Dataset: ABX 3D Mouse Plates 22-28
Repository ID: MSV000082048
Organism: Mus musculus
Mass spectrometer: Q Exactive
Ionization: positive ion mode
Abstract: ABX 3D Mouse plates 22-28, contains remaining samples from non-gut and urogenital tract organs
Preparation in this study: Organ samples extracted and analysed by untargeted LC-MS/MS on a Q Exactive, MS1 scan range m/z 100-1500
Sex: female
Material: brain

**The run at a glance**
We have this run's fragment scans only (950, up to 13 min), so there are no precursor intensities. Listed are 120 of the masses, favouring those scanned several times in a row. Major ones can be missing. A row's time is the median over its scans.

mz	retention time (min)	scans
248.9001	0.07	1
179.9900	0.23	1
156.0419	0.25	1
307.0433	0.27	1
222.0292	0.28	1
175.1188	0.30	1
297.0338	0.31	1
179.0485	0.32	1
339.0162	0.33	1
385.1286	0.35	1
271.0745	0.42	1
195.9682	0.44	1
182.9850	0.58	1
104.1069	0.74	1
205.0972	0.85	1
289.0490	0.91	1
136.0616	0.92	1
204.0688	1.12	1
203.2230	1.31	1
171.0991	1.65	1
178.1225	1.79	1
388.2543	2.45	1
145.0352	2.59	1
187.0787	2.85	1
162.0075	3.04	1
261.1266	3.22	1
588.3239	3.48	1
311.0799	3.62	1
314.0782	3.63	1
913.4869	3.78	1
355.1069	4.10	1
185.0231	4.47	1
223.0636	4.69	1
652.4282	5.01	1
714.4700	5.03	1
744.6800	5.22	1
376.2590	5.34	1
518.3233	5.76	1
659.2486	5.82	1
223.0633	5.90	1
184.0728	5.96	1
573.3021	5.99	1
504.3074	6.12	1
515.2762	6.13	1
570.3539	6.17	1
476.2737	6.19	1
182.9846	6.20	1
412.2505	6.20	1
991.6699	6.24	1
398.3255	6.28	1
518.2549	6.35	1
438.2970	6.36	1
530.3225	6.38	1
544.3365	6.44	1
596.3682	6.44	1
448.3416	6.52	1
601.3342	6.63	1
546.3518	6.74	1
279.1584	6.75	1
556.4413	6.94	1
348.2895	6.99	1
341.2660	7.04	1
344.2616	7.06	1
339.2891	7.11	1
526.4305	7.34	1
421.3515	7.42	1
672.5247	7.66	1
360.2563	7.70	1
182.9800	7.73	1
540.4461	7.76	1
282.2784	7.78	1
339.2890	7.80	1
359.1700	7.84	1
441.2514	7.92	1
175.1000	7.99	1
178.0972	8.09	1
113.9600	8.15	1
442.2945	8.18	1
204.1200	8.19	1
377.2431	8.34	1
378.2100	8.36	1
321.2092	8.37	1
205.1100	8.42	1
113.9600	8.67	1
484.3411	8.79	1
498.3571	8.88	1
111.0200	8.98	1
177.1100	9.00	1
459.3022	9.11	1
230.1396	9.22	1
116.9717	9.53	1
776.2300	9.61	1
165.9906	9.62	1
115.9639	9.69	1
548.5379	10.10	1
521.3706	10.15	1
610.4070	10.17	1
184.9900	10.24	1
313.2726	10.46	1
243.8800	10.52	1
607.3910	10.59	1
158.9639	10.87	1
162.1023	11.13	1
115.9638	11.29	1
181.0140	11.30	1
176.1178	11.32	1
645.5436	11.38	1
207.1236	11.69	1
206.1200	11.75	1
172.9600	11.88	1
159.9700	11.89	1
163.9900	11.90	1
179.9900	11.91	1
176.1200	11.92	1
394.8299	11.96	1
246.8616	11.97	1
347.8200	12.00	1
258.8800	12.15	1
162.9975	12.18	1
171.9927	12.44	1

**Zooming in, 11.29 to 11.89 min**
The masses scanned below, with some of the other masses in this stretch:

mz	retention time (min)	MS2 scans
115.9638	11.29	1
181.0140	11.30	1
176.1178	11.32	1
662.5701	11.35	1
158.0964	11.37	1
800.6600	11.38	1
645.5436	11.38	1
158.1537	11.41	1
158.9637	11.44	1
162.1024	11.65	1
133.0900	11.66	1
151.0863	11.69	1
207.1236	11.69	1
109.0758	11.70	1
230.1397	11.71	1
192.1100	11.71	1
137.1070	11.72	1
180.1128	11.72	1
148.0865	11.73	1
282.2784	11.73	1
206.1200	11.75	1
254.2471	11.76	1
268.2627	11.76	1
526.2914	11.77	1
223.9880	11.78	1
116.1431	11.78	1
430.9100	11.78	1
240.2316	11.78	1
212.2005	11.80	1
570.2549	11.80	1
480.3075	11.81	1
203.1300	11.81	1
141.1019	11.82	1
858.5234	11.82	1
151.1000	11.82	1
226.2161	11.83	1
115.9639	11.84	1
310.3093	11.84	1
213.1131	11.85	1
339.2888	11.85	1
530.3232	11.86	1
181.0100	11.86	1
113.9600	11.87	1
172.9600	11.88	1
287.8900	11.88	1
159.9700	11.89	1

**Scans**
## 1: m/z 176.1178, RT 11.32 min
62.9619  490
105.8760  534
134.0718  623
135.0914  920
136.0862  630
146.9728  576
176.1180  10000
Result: Neutral losses: C3H6 to 134.0718. Fragments: 136.0862 C7H10N3+, 135.0914 C8H11N2+, 134.0718 C7H8N3+. Best ion formula, uncertain: C10H14N3+. Confidence 0.86.

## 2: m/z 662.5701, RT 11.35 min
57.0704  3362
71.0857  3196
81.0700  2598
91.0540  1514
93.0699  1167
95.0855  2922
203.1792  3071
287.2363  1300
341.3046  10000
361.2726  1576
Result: Assigned ions: 341.3046 C21H41O3+, 57.0704 C4H9+. Best ion formula, uncertain: C41H76NO5+.

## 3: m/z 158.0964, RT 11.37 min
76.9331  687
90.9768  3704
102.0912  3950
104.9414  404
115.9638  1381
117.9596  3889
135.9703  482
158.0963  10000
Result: Likely inorganic or metal-containing ion. Confidence 0.80.

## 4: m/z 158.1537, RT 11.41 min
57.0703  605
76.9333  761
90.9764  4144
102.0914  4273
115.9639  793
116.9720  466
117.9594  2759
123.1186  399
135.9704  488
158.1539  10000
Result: Neutral losses: C4H8 to 102.0914. Assigned product ions: 102.0914 C5H12NO+, 57.0703 C4H9+. Likely formula C9H19NO ([M+H]+, ion C9H20NO+).

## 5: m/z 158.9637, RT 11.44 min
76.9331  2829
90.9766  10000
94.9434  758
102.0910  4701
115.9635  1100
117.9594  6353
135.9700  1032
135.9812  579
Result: Likely salt cluster ion. Confidence 0.80.

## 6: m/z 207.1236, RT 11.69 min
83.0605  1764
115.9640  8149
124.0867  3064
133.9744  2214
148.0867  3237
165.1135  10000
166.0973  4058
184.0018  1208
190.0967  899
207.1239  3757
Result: Fragments: 166.0973 C8H12N3O+, 165.1135 C8H13N4+. The ion is C10H15N4O+. Confidence 0.95.

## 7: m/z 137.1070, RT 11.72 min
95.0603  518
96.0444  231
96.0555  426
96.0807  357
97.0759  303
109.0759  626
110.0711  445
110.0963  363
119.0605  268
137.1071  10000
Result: Peaks explained: 110.0963 C7H12N+, 109.0759 C6H9N2+, 97.0759 C5H9N2+, 96.0807 C6H10N+, 95.0603 C5H7N2+. The ion is C8H13N2+. Confidence 0.98.

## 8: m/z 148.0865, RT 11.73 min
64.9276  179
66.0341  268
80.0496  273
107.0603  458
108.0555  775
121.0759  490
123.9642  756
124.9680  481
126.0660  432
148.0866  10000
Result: Peaks explained: 121.0759 C7H9N2+, 108.0555 C5H6N3+, 107.0603 C6H7N2+. The ion is C8H10N3+. Confidence 1.00.

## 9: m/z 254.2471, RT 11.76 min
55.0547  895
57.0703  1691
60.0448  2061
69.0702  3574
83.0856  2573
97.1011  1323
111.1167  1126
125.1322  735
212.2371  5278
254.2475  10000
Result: Likely formula C16H31NO ([M+H]+, ion C16H32NO+). Confidence 0.81.

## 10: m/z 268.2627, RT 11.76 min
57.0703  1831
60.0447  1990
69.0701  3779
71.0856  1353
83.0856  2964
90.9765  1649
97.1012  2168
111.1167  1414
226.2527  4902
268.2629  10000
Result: Assigned product ions: 226.2527 C15H32N+, 97.1012 C7H13+, 83.0856 C6H11+, 69.0701 C5H9+, 60.0447 C2H6NO+, 57.0703 C4H9+. Best ion formula, uncertain: C17H34NO+. Confidence 0.88.

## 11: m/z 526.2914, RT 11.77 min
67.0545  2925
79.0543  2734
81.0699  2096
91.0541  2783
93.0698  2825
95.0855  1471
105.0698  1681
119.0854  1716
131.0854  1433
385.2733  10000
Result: Assigned product ions: 385.2733 C25H37O3+, 93.0698 C7H9+, 91.0541 C7H7+, 67.0545 C5H7+. [M+H]+ of LPE 22:6, C27H44NO7P (rule-based lipid annotation).

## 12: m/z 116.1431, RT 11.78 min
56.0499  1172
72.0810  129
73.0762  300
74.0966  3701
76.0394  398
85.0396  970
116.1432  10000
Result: Likely formula C7H17N ([M+H]+, ion C7H18N+). Confidence 0.96. Likely class: Organonitrogen compounds.
Possible structures for C7H17N [M+H]+ (probability):
  N-methyl-N-propan-2-ylpropan-2-amine, CC(C)N(C)C(C)C, p=0.10
  other, p=0.90

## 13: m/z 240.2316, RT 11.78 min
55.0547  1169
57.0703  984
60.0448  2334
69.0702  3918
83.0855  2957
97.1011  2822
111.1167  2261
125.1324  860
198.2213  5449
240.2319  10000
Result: Peaks explained: 198.2213 C13H28N+, 69.0702 C5H9+. The ion is C15H30NO+. Confidence 1.00.

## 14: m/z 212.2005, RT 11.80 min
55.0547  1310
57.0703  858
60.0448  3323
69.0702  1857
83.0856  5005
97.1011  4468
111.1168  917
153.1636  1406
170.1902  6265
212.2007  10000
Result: Fragment formulas: 170.1902 C11H24N+, 97.1011 C7H13+, 83.0856 C6H11+. The ion is C13H26NO+. Confidence 1.00.

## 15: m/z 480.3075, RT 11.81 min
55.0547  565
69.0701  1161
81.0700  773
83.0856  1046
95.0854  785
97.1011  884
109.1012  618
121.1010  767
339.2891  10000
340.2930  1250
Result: Lipid: LPE 18:1 (C23H46NO7P, [M+H]+).

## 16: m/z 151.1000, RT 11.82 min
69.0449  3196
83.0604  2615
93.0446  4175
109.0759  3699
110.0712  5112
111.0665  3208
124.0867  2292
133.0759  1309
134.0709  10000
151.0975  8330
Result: Assigned product ions: 134.0709 C7H8N3+, 111.0665 C4H7N4+, 110.0712 C5H8N3+, 109.0759 C6H9N2+, 93.0446 C5H5N2+, 69.0449 C3H5N2+. The ion is C7H11N4+. Confidence 0.92.

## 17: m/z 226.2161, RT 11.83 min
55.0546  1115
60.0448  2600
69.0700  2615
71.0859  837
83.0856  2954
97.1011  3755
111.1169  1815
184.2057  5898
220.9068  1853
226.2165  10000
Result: The ion is C14H28NO+. Confidence 1.00.

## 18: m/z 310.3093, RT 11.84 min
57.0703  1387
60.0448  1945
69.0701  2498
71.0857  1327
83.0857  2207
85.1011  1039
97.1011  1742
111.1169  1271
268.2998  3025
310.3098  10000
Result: The ion is C20H40NO+. Confidence 1.00.

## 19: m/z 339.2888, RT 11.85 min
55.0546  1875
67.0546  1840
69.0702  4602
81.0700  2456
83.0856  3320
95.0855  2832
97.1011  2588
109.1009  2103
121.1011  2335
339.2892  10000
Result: Fragments: 121.1011 C9H13+, 97.1011 C7H13+, 95.0855 C7H11+, 83.0856 C6H11+, 81.0700 C6H9+, 69.0702 C5H9+. The ion is C21H39O3+. Confidence 1.00. Likely class: Glycerolipids.

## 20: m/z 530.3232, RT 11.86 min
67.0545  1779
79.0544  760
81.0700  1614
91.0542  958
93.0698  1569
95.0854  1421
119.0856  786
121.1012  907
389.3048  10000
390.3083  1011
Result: Fragments: 389.3048 C25H41O3+, 81.0700 C6H9+, 67.0545 C5H7+. [M+H]+ of LPE 22:4, C27H48NO7P (rule-based lipid annotation). Double-bond position and branching are not determined.

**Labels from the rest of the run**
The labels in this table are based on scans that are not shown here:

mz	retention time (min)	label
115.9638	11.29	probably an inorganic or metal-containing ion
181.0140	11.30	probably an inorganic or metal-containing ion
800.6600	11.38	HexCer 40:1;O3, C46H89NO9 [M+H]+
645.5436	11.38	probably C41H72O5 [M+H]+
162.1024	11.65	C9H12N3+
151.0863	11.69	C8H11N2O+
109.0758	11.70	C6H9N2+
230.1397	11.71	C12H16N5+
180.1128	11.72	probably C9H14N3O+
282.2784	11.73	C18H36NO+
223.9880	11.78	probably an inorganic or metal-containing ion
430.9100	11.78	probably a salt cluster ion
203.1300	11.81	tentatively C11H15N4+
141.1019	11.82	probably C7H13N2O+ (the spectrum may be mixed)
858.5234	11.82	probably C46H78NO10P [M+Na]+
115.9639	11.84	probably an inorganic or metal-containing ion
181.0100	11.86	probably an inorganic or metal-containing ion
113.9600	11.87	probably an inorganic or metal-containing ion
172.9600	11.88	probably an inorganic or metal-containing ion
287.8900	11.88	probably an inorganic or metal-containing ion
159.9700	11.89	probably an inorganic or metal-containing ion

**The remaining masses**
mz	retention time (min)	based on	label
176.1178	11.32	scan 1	tentatively C10H14N3+
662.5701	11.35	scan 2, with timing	probably [M+NH4]+ of the molecule that gives 645.5436 (C41H72O5)
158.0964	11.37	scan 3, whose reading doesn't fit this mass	not assigned
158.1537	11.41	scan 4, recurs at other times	probably C9H19NO [M+H]+ (perhaps background, or a peak's tail)
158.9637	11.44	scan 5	probably a salt cluster ion
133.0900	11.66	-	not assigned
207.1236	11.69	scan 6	C10H15N4O+
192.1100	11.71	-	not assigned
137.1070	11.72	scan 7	C8H13N2+
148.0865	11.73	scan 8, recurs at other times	C8H10N3+ (perhaps background, or a peak's tail)
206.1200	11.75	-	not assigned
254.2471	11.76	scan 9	probably C16H31NO [M+H]+
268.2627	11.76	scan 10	tentatively C17H34NO+
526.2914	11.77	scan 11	LPE 22:6, C27H44NO7P [M+H]+
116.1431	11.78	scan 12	probably C7H17N [M+H]+
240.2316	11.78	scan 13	C15H30NO+
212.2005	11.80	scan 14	C13H26NO+
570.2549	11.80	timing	probably [M+2Na-H]+ of the molecule that gives 526.2914 (LPE 22:6)
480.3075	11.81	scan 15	LPE 18:1, C23H46NO7P [M+H]+
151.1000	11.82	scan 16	C7H11N4+
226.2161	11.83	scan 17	C14H28NO+
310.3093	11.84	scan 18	C20H40NO+
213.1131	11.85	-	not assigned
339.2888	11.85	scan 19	C21H39O3+
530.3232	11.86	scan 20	LPE 22:4, C27H48NO7P [M+H]+

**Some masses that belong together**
- At 11.38 min, 2 masses probably come from one molecule, C41H72O5: 645.5436 [M+H]+ and 662.5701 [M+NH4]+.
- At 11.77 min, 2 masses probably come from one molecule, LPE 22:6 (C27H44NO7P): 526.2914 [M+H]+ and 570.2549 [M+2Na-H]+.